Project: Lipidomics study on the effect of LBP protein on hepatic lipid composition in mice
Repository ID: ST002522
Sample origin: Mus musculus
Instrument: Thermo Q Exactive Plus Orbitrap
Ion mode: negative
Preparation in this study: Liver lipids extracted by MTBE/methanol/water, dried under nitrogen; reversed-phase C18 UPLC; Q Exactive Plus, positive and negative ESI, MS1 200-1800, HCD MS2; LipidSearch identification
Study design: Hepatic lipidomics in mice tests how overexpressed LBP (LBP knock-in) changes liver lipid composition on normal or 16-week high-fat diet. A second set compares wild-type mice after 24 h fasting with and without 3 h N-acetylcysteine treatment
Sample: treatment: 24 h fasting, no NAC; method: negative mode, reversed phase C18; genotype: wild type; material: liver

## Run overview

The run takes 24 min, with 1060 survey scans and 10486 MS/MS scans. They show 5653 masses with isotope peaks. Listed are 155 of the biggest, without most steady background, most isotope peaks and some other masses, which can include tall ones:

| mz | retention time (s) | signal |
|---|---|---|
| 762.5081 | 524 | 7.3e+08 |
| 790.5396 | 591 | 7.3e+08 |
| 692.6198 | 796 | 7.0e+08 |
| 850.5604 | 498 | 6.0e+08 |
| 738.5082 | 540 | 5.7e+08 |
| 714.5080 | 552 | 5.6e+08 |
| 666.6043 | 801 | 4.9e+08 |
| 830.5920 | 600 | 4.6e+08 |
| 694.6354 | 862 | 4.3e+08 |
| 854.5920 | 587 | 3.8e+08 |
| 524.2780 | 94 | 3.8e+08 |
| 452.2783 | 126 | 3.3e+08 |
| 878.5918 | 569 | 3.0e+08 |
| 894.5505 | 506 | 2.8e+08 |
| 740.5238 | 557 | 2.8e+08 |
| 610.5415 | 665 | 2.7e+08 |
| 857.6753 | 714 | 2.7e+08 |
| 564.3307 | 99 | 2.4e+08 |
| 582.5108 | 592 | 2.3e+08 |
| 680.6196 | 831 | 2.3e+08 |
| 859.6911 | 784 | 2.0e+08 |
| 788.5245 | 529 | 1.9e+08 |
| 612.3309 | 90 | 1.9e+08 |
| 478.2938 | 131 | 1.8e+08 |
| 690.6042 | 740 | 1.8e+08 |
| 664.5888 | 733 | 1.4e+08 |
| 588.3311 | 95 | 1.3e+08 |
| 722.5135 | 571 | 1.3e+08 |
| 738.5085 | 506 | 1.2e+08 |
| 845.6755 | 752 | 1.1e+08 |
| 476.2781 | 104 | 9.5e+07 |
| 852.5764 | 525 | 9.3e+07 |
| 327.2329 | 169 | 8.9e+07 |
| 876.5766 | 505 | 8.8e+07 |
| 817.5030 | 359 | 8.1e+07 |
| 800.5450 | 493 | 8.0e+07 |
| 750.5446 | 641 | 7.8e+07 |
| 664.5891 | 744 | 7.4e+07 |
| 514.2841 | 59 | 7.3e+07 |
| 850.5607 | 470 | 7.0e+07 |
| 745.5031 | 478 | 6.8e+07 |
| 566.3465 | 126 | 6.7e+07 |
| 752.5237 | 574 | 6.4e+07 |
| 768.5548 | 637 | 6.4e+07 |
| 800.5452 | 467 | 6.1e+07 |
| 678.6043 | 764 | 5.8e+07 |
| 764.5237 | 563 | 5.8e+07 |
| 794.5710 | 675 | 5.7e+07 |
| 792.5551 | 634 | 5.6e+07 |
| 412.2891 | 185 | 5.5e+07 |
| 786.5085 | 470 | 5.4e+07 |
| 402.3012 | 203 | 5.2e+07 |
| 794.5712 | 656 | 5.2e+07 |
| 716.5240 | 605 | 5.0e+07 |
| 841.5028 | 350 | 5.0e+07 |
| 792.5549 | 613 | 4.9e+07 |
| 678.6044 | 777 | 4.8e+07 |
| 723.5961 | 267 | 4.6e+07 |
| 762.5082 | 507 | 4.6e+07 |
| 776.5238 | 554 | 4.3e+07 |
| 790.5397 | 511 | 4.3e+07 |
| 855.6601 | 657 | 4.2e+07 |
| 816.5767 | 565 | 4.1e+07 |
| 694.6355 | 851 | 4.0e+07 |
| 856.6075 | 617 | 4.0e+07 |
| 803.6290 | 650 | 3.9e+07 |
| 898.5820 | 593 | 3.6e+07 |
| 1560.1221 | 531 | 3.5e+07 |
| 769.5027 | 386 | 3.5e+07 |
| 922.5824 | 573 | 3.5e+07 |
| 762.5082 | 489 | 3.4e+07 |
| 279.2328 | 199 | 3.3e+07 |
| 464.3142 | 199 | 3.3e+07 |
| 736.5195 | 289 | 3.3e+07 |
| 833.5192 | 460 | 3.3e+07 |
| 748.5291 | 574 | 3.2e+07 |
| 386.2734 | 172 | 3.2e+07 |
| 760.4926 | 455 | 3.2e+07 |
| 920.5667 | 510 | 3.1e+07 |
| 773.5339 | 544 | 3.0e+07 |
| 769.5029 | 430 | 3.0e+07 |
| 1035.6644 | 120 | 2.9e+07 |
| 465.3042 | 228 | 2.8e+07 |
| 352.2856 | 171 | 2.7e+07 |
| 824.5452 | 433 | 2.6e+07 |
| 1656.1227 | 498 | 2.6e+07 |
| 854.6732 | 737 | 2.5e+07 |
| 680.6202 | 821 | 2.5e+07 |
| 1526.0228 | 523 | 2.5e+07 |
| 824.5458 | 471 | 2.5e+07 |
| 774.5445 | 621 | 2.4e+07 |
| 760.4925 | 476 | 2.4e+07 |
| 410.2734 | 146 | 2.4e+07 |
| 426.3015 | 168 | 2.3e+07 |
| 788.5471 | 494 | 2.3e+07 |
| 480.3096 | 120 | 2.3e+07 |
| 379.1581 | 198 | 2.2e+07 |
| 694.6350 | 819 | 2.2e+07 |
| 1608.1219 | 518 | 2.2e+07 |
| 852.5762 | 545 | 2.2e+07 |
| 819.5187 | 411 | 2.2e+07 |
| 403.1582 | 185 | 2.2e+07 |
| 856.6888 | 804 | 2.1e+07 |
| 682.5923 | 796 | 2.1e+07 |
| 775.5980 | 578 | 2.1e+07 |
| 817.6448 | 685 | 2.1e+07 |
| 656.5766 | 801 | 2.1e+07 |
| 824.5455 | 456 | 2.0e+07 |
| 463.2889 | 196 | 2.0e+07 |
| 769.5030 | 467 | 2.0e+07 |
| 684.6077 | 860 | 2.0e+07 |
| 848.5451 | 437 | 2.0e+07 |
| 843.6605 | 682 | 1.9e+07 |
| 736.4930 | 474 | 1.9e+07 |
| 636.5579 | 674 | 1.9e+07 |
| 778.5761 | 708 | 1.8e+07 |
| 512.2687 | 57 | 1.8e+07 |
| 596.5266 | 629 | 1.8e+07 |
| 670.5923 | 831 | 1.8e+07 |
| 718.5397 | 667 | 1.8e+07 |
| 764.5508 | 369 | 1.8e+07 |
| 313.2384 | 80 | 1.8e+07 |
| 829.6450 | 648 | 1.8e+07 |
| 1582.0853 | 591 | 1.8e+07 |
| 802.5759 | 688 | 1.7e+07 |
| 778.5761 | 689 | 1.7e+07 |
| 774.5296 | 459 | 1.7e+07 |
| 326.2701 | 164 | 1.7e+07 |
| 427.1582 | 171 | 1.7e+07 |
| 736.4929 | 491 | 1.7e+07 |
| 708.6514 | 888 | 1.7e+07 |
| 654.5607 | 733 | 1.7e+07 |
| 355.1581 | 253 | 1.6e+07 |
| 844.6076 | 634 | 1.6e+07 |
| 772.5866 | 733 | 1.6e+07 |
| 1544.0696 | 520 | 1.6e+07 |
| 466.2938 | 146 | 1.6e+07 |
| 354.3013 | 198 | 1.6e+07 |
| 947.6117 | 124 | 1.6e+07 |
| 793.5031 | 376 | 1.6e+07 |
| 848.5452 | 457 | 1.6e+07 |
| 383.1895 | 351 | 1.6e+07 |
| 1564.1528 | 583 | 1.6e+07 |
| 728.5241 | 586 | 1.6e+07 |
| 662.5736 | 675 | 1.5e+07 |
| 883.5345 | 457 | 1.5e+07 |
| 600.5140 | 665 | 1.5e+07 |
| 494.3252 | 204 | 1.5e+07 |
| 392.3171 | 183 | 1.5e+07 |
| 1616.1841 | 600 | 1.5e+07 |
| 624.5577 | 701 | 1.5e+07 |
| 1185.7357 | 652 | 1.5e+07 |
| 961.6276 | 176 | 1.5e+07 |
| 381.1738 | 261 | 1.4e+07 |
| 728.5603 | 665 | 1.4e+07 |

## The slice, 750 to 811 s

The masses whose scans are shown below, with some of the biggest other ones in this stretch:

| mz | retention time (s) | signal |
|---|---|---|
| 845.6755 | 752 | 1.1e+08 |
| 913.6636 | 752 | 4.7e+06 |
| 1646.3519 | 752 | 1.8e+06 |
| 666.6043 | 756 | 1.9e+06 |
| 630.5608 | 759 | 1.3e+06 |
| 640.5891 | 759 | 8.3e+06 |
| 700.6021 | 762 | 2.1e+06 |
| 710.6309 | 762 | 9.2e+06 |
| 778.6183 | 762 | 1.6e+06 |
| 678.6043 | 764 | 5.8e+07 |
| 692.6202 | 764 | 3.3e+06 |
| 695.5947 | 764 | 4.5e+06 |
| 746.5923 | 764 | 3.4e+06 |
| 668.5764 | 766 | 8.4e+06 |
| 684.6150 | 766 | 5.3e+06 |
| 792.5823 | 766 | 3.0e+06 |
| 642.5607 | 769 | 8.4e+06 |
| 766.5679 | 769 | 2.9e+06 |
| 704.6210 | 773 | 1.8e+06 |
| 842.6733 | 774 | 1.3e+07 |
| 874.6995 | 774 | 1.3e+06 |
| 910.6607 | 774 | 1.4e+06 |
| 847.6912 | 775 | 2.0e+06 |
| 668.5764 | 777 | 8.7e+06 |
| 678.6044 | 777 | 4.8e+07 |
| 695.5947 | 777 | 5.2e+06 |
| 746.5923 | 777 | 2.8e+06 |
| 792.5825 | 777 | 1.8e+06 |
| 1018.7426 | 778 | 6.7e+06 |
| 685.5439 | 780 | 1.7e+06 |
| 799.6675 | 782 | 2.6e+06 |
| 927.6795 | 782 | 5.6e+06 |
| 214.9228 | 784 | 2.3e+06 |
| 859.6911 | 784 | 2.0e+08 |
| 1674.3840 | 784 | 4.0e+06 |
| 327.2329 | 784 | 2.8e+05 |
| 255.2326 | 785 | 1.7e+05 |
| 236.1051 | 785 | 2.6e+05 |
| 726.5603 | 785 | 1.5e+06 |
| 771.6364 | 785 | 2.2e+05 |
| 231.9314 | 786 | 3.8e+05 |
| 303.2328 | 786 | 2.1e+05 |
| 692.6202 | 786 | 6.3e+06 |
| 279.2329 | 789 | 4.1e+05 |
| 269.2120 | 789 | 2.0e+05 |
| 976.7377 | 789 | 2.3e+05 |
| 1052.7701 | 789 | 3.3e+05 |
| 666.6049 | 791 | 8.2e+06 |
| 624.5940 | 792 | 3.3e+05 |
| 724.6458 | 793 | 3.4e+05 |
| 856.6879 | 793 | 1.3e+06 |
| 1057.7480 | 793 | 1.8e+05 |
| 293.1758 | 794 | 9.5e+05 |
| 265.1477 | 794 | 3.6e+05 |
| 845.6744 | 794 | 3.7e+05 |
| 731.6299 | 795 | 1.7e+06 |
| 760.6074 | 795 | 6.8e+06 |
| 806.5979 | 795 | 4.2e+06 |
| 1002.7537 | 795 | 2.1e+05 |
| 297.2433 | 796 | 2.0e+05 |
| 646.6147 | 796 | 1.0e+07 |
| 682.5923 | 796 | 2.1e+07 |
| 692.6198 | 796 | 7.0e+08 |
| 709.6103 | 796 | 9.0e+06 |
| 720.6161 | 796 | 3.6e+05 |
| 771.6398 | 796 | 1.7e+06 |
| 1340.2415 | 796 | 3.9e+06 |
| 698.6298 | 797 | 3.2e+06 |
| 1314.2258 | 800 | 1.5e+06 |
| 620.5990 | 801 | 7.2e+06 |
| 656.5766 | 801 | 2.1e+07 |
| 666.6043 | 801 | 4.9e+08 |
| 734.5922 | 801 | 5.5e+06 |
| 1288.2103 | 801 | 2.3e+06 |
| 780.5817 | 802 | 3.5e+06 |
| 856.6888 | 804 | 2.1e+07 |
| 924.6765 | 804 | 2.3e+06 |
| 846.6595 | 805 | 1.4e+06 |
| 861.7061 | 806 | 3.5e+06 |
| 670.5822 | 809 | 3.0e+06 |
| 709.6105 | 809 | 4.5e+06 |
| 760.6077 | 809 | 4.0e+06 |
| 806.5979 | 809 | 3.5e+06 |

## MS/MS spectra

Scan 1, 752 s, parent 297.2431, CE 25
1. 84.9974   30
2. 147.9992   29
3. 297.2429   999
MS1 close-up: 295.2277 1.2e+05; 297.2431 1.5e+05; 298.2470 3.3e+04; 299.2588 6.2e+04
Ion formula C18H33O3-; adduct and structure open. A better scan would help confirm this.

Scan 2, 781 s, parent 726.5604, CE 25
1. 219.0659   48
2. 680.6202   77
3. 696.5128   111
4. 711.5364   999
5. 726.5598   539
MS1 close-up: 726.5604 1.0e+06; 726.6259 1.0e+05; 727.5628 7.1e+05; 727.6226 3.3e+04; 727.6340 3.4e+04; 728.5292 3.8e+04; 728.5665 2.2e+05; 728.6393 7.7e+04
Candidate ion formulas, none certain: C45H77NO4P- 0.18. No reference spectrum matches.

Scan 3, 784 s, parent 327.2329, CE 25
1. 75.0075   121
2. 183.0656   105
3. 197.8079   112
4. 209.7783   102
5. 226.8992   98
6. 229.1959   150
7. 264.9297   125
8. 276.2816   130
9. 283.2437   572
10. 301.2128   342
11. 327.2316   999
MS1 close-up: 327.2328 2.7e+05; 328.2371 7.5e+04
Tentative composition C22H31O2-. A better scan would help confirm this.

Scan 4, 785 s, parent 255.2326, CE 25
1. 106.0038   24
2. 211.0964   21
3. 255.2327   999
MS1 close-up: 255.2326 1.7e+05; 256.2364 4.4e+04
Tentative composition C16H31O2-. A better scan would help confirm this.

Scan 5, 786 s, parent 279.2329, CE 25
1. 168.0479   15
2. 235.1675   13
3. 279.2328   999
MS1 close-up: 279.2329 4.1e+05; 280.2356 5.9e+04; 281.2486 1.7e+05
Ion formula C18H31O2-; adduct and structure open. May be an in-source fragment.

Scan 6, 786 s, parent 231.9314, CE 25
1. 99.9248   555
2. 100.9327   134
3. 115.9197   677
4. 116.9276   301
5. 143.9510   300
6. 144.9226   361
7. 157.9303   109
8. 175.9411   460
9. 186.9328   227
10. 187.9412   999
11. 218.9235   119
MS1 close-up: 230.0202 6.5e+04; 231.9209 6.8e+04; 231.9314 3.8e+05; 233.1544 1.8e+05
Likely inorganic or metal-containing ion. (p = 0.80)

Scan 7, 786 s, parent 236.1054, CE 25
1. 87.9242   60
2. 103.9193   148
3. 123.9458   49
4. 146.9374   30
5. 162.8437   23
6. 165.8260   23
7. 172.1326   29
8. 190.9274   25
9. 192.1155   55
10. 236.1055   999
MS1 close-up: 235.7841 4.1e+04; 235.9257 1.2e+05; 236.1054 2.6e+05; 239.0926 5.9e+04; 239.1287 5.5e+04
Likely inorganic or metal-containing ion. (p = 0.80)

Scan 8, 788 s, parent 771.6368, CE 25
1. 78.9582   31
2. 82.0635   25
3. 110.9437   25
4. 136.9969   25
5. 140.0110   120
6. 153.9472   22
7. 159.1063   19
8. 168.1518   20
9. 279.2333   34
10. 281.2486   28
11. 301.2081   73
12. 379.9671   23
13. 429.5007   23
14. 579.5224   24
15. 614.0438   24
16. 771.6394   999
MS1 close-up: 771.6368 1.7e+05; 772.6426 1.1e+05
A weak lead: PE-Cer 42:1;O2, C44H89N2O6P, [M-H]-. A better scan would help confirm this. (p = 0.65).
Assigned peaks:
771.6394 = C44H88N2O6P- precursor
579.5224 = C32H72N2O4P- loss of C12H16O2
281.2486 = C18H33O2-
279.2333 = C18H31O2-
140.0110 = C2H7NO4P-
78.9582 = O3P-

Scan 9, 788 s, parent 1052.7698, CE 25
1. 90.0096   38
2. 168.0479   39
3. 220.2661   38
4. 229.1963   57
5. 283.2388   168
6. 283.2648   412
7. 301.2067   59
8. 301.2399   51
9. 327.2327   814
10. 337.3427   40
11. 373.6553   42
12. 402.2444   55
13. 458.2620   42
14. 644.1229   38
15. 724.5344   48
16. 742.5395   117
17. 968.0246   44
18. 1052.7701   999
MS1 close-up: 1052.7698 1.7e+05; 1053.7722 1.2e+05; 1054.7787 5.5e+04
C63H107NO9P-; most likely C63H108NO9P as [M-H]-. No structure assigned. (p = 0.80). Class: Glycerophospholipids.
Assigned peaks:
1052.7701 = C63H107NO9P- precursor
402.2444 = C27H32NO2-
327.2327 = C22H31O2-
283.2648 = C18H35O2-
229.1963 = C17H25-
Possible structures for C63H108NO9P [M-H]- (probability):
CCC=CCC=CCC=CCC=CCC=CCC=CCCC(=O)OC(COC(=O)CCCCCCCCCCCCCCCCC)COP(=O)(O)OCCNC(=O)CCCCCCCC=CCC=CCCCCC: 0.25
CCC=CCC=CCC=CCC=CCC=CCC=CCCC(=O)OCC(COP(=O)(O)OCCNC(=O)CCCCCCCC=CCC=CCCCCC)OC(=O)CCCCCCCCCCCCCCCCC: 0.18
CCC=CCC=CCC=CCC=CCC=CCC=CCCC(=O)OCC(COP(=O)(O)OCCNC(=O)CCCCCCCCCCCCC)OC(=O)CCCCCCCCCCCC=CCC=CCCCCC: 0.05
CCC=CCC=CCC=CCC=CCC=CCC=CCCC(=O)OCC(COP(=O)(O)OCCNC(=O)CCCCCCCCCCCCCCC)OC(=O)CCCCCCCCCC=CCC=CCCCCC: 0.03
other: 0.49

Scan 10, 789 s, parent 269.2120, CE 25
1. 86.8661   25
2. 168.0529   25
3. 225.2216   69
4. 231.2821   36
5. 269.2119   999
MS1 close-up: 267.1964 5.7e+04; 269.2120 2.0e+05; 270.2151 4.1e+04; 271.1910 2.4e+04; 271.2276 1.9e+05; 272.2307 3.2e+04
Tentative composition C16H29O3-.

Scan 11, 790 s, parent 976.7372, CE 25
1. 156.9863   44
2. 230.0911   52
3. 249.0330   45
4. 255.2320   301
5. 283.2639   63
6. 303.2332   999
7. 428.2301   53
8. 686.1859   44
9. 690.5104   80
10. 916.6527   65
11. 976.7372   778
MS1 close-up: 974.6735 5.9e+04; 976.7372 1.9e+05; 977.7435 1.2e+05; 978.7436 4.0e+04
C57H103NO9P-; most likely C57H104NO9P as [M-H]-. No structure assigned. (p = 0.96). Class: Glycerophospholipids.
Assigned peaks:
976.7372 = C57H103NO9P- precursor
303.2332 = C20H31O2-
283.2639 = C18H35O2-
255.2320 = C16H31O2-

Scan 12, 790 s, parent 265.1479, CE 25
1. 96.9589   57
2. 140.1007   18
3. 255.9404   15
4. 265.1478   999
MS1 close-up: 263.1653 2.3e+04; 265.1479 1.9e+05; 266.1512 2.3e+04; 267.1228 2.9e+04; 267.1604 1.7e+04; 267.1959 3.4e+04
Tentative composition C12H25O4S-.

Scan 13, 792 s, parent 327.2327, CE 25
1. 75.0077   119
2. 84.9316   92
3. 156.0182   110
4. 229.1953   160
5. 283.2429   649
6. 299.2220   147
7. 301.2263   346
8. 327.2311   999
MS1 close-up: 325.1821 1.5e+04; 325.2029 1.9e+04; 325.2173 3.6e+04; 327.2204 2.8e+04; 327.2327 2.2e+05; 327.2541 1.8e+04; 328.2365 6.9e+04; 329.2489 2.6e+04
Tentative composition C22H31O2-. May be an in-source fragment.

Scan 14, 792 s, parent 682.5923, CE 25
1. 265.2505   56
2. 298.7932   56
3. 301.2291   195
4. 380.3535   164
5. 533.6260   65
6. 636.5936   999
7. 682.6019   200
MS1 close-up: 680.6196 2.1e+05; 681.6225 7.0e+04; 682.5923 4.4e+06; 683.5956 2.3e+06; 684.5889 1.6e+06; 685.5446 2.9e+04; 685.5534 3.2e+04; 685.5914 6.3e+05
Tentative composition C42H81ClNO3-. This ion alone may not settle the call.

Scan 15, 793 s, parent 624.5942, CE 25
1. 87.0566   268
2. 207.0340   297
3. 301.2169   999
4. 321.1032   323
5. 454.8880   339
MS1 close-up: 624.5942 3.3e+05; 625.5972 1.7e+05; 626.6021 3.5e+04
Tentative composition C39H78NO4-.

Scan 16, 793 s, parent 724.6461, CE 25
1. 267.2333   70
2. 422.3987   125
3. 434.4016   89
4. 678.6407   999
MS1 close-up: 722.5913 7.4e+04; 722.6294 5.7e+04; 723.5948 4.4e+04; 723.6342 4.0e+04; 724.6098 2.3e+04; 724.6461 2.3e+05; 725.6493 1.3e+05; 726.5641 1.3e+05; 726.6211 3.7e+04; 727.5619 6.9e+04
Ion formula C44H86NO6-; adduct and structure open. (p = 1.00). Class: Sphingolipids.
Assigned peaks:
678.6407 = C43H84NO4- loss of CH2O2
422.3987 = C27H52NO2-
267.2333 = C17H31O2-

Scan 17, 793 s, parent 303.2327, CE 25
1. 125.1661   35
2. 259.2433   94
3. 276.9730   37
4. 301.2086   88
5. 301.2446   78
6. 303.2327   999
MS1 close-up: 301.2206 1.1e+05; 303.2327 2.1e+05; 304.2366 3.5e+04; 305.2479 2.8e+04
Tentative composition C20H31O2-. May be an in-source fragment.

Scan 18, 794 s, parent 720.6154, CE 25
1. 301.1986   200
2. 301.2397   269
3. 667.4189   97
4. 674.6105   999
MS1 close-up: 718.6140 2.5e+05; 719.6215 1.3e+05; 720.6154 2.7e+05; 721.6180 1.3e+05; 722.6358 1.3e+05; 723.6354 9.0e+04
Tentative composition C44H82NO6-. (p = 0.68).
Assigned peaks:
674.6105 = C43H80NO4- loss of CH2O2

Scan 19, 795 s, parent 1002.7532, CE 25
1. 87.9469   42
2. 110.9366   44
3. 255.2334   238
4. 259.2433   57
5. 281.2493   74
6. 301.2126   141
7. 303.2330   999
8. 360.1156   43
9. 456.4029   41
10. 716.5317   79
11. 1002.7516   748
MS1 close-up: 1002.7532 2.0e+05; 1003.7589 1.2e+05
C59H105NO9P-; most likely C59H106NO9P as [M-H]-. No structure assigned. (p = 0.84).
Assigned peaks:
1002.7516 = C59H105NO9P- precursor
303.2330 = C20H31O2-
281.2493 = C18H33O2-
259.2433 = C19H31-
255.2334 = C16H31O2-
Possible structures for C59H106NO9P [M-H]- (probability):
CCC=CCC=CCC=CCC=CCCCCCCC(=O)OCC(COP(=O)(O)OCCNC(=O)CCCCCCCCCCCCCCC)OC(=O)CCCCC=CCCCCCCCCCCC: 0.07
CCC=CCC=CCC=CCC=CCCCCCCC(=O)OC(COC(=O)CCCCCCCCCCCCCCC)COP(=O)(O)OCCNC(=O)CCCCCCCCCC=CCCCCCC: 0.05
CCC=CCC=CCC=CCC=CCCCCCCC(=O)OCC(COP(=O)(O)OCCNC(=O)CCCCCCCCCC=CCCCCCC)OC(=O)CCCCCCCCCCCCCCC: 0.05
other: 0.83

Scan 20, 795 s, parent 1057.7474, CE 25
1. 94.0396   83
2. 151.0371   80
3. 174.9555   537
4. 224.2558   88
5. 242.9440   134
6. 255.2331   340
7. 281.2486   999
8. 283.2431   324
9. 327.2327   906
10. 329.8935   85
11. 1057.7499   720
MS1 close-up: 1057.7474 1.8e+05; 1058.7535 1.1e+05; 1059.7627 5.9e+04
C62H106O11P-; most likely C62H107O11P as [M-H]-. No structure assigned. (p = 0.91). Class: Glycerophospholipids.
Assigned peaks:
1057.7499 = C62H106O11P- precursor
327.2327 = C22H31O2-
283.2431 = C21H31-
281.2486 = C18H33O2-
255.2331 = C16H31O2-
Possible structures for C62H107O11P [M-H]- (probability):
CCC=CCC=CCC=CCC=CCC=CCC=CCCC(=O)OC(COC(=O)CCCCCCCC=CCCCCCCCC)COP(=O)(O)OCC(CO)OC(=O)CCCCCCCCCCCCCCC: 0.23
CCC=CCC=CCC=CCC=CCC=CCC=CCCC(=O)OC(COC(=O)CCCCCCCCCCCCCCC)COP(=O)(O)OCC(CO)OC(=O)CCCCCCCC=CCCCCCCCC: 0.19
CCC=CCC=CCC=CCC=CCC=CCC=CCCC(=O)OCC(COP(=O)(O)OCC(CO)OC(=O)CCCCCCCCCCCCCCC)OC(=O)CCCCCCCC=CCCCCCCCC: 0.05
other: 0.53

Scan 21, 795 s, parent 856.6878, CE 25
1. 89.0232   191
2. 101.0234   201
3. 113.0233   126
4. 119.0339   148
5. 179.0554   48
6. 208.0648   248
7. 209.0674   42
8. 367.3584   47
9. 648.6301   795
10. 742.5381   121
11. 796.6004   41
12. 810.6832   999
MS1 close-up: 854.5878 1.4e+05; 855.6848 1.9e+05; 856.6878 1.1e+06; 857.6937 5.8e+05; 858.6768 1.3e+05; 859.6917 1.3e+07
Ion formula C49H94NO10-; adduct and structure open. (p = 0.99).
Assigned peaks:
810.6832 = C48H92NO8- loss of CH2O2
648.6301 = C42H82NO3-
367.3584 = C24H47O2-
179.0554 = C6H11O6-
119.0339 = C4H7O4-
101.0234 = C4H5O3-

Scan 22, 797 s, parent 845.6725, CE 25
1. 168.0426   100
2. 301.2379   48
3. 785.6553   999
sphingomyelin; SM 41:1;O2; C46H93N2O6P; [M+HCOO]-. Only the total of carbons and double bonds is known.
Assigned peaks:
785.6553 = C45H90N2O6P- loss of C2H4O2
301.2379 = C17H33O4-
168.0426 = C4H11NO4P-

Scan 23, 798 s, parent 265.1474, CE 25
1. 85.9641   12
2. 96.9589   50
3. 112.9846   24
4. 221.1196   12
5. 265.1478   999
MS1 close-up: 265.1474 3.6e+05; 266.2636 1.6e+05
Tentative composition C12H25O4S-. A better scan would help confirm this.

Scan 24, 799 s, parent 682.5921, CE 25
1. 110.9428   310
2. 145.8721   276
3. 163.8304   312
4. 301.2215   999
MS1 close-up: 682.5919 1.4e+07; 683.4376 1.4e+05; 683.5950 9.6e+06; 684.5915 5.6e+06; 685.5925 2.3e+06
Likely inorganic or metal-containing ion. (p = 0.65)

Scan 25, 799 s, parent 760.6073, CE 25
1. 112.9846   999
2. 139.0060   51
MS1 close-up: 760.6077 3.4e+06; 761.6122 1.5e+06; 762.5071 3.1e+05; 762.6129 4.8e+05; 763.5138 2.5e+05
Comes out with scan 14, and together they fit one molecule, C42H81NO3, as [M+Cl]- there and [M+CF3COO]- here. Lipid Cer 42:2;O2 (C42H81NO3, [M+CF3COO]-); chains and positions are not fixed. This ion alone may not settle the call. (p = 0.91).
Assigned peaks:
112.9846 = C2F3O2-

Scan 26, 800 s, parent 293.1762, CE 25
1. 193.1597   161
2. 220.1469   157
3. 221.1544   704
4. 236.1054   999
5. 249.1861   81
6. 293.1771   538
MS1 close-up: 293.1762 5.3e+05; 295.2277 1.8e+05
Ion formula C17H25O4-; adduct and structure open. (p = 1.00).
Assigned peaks:
293.1771 = C17H25O4- precursor
249.1861 = C16H25O2- loss of CO2
236.1054 = C13H16O4-•
221.1544 = C14H21O2- loss of C3H4O2
220.1469 = C14H20O2-•
193.1597 = C13H21O- loss of C4H4O3

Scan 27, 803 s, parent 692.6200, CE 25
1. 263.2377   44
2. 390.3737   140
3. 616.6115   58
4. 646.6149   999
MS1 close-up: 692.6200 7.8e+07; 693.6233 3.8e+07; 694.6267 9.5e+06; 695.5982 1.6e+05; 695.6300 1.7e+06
Appears at about the same time as scan 25, and the two masses fit one molecule, C42H81NO3, as [M+CF3COO]- there and [M+HCOO]- here. The ion is then C43H82NO5-.
Assigned peaks:
646.6149 = C42H80NO3- loss of CH2O2
390.3737 = C26H48NO-
263.2377 = C18H31O-

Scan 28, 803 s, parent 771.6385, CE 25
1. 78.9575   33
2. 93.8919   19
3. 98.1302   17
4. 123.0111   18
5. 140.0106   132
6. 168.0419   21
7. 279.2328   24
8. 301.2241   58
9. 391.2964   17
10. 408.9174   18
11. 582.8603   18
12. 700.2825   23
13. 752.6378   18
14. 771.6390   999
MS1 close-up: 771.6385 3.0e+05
Ion formula C44H88N2O6P-; adduct and structure open.

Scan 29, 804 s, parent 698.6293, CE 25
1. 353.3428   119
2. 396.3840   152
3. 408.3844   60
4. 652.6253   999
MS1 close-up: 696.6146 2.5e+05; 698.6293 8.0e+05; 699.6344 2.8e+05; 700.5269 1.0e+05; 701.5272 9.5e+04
Ion formula C42H84NO6-; adduct and structure open. (p = 1.00). Class: Sphingolipids.
Assigned peaks:
652.6253 = C41H82NO4- loss of CH2O2
408.3844 = C26H50NO2-
396.3840 = C25H50NO2-
353.3428 = C23H45O2-

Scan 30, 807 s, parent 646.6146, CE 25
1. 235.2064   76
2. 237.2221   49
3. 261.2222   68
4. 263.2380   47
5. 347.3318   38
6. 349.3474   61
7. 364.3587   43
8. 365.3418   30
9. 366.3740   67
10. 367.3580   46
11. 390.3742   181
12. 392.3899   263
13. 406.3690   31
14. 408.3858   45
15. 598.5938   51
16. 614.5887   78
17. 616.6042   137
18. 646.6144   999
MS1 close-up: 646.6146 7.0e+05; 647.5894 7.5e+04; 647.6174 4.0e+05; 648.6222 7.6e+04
Comes out with scan 25, and the two masses fit one molecule, C42H81NO3, as [M+CF3COO]- there and [M-H]- here. That would make the ion C42H80NO3-.
Assigned peaks:
646.6144 = C42H80NO3- precursor
616.6042 = C41H78NO2- loss of CH2O
614.5887 = C41H76NO2- loss of CH4O
598.5938 = C41H76NO- loss of CH4O2
406.3690 = C26H48NO2-
392.3899 = C26H50NO-
390.3742 = C26H48NO-
367.3580 = C24H47O2-
366.3740 = C24H48NO-
365.3418 = C24H45O2-
364.3587 = C24H46NO-
349.3474 = C24H45O-
347.3318 = C24H43O-
263.2380 = C18H31O-
261.2222 = C18H29O-
237.2221 = C16H29O-
235.2064 = C16H27O-

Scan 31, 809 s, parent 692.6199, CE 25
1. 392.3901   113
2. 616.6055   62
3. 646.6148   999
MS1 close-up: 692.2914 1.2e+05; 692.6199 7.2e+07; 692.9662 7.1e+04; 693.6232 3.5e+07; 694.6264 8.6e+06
Appears at about the same time as scan 25, and together they fit one molecule, C42H81NO3, as [M+CF3COO]- there and [M+HCOO]- here. That would make the ion C43H82NO5-.
Assigned peaks:
646.6148 = C42H80NO3- loss of CH2O2
392.3901 = C26H50NO-

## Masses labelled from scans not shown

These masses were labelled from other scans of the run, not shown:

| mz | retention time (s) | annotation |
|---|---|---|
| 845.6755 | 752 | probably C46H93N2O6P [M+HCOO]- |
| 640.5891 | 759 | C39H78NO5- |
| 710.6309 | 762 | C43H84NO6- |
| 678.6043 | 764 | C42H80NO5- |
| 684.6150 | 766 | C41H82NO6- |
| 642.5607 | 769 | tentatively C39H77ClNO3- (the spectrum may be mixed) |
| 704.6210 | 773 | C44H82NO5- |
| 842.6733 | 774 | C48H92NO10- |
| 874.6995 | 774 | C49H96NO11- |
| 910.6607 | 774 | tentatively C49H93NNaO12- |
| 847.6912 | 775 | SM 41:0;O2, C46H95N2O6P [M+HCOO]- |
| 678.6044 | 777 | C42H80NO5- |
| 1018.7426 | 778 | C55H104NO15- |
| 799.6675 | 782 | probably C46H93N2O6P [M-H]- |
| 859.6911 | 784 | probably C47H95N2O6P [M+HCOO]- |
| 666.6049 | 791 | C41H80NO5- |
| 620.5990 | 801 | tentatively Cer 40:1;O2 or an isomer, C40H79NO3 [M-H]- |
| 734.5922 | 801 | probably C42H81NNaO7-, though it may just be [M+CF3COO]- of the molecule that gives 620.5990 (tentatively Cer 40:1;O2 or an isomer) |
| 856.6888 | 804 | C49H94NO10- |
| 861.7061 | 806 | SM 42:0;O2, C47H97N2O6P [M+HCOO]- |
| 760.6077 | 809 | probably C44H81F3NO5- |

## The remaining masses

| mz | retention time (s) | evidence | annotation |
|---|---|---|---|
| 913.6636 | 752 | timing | probably [M+HCOO+HCOONa]- of the molecule that gives 845.6755 (C46H93N2O6P) |
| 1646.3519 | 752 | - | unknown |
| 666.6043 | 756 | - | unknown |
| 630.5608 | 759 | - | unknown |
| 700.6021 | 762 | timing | probably [M+Cl]- of the molecule that gives 710.6309 (C42H83NO4) |
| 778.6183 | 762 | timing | probably [M+HCOO+HCOONa]- of the molecule that gives 710.6309 (C42H83NO4) |
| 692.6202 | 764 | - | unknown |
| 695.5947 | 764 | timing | probably [M+NO3]- of the molecule that gives 678.6043 (C41H79NO3) |
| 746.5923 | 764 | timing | probably [M+HCOO+HCOONa]- of the molecule that gives 678.6043 (C41H79NO3) |
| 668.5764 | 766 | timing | probably [M+Cl]- of the molecule that gives 678.6043 (C41H79NO3) |
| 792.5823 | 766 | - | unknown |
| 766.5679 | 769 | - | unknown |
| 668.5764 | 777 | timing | probably [M+Cl]- of the molecule that gives 678.6044 (C41H79NO3) |
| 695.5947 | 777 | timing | probably [M+NO3]- of the molecule that gives 678.6044 (C41H79NO3) |
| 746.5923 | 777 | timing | probably [M+HCOO+HCOONa]- of the molecule that gives 678.6044 (C41H79NO3) |
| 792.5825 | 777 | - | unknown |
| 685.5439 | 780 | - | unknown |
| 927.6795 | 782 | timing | probably [M+HCOO+HCOONa]- of the molecule that gives 859.6911 (C47H95N2O6P) |
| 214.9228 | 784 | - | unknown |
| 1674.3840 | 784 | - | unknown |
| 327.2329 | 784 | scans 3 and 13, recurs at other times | tentatively C22H31O2- (perhaps background, or a peak's tail) |
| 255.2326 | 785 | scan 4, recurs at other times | tentatively C16H31O2- (perhaps background, or a peak's tail) |
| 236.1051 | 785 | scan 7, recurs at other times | probably an inorganic or metal-containing ion (perhaps background, or a peak's tail) |
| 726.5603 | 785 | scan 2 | unknown |
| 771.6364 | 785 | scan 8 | tentatively PE-Cer 42:1;O2, C44H89N2O6P [M-H]- |
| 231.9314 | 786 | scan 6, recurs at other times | probably an inorganic or metal-containing ion (perhaps background, or a peak's tail) |
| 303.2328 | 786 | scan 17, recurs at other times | tentatively C20H31O2- (perhaps background, or a peak's tail) |
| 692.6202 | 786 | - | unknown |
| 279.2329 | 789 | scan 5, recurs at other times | probably C18H31O2- (perhaps background, or a peak's tail) |
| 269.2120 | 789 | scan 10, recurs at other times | tentatively C16H29O3- (perhaps background, or a peak's tail) |
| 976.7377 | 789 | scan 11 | probably C57H104NO9P [M-H]- |
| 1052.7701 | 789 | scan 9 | probably C63H108NO9P [M-H]- |
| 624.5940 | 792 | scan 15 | tentatively C39H78NO4- |
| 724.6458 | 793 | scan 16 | C44H86NO6- |
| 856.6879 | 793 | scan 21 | C49H94NO10- |
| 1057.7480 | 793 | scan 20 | probably C62H107O11P [M-H]- |
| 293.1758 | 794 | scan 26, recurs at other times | C17H25O4- (perhaps background, or a peak's tail) |
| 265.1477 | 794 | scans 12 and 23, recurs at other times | tentatively C12H25O4S- (perhaps background, or a peak's tail) |
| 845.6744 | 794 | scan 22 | SM 41:1;O2, C46H93N2O6P [M+HCOO]- |
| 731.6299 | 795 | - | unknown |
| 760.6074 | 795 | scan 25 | likely Cer 42:2;O2, C42H81NO3 [M+CF3COO]- |
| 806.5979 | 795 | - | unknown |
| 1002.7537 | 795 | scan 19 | probably C59H106NO9P [M-H]- |
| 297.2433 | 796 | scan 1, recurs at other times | probably C18H33O3- (perhaps background, or a peak's tail) |
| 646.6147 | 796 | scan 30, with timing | probably [M-H]- of the molecule that gives 760.6074 (likely Cer 42:2;O2) |
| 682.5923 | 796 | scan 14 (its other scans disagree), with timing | probably [M+Cl]- of the molecule that gives 760.6074 (likely Cer 42:2;O2) |
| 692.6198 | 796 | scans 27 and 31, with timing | probably [M+HCOO]- of the molecule that gives 760.6074 (likely Cer 42:2;O2) |
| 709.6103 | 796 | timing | probably [M+NO3]- of the molecule that gives 760.6074 (likely Cer 42:2;O2) |
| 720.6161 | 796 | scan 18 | tentatively C44H82NO6- |
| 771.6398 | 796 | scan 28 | probably C44H88N2O6P- |
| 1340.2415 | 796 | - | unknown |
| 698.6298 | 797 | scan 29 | C42H84NO6- |
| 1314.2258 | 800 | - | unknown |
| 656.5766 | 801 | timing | probably [M+Cl]- of the molecule that gives 620.5990 (tentatively Cer 40:1;O2 or an isomer) |
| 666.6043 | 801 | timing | probably [M+HCOO]- of the molecule that gives 620.5990 (tentatively Cer 40:1;O2 or an isomer) |
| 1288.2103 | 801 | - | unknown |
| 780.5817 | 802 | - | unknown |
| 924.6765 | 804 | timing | probably [M+HCOO+HCOONa]- of the molecule that gives 856.6888 (C48H93NO8) |
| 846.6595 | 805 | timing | probably [M+Cl]- of the molecule that gives 856.6888 (C48H93NO8) |
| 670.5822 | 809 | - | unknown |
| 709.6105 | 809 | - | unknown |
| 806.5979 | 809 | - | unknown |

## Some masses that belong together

- At 752 s, 2 masses probably come from one molecule, C46H93N2O6P: 845.6755 [M+HCOO]- and 913.6636 [M+HCOO+HCOONa]-.
- At 762 s, 3 masses probably come from one molecule, C42H83NO4: 710.6309 [M+HCOO]-, 700.6021 [M+Cl]- and 778.6183 [M+HCOO+HCOONa]-.
- At 764 s, 4 masses probably come from one molecule, C41H79NO3: 678.6043 [M+HCOO]-, 668.5764 [M+Cl]-, 695.5947 [M+NO3]- and 746.5923 [M+HCOO+HCOONa]-.
- At 777 s, 4 masses probably come from one molecule, C41H79NO3: 678.6044 [M+HCOO]-, 668.5764 [M+Cl]-, 695.5947 [M+NO3]- and 746.5923 [M+HCOO+HCOONa]-.
- At 784 s, 2 masses probably come from one molecule, C47H95N2O6P: 859.6911 [M+HCOO]- and 927.6795 [M+HCOO+HCOONa]-.
- At 795 s, 5 masses probably come from one molecule, likely Cer 42:2;O2 (C42H81NO3): 760.6074 [M+CF3COO]-, 646.6147 [M-H]-, 692.6198 [M+HCOO]-, 682.5923 [M+Cl]- and 709.6103 [M+NO3]-.
- At 801 s, 3 masses probably come from one molecule, tentatively Cer 40:1;O2 or an isomer (C40H79NO3): 620.5990 [M-H]-, 666.6043 [M+HCOO]- and 656.5766 [M+Cl]-.
- At 804 s, 3 masses probably come from one molecule, C48H93NO8: 856.6888 [M+HCOO]-, 846.6595 [M+Cl]- and 924.6765 [M+HCOO+HCOONa]-.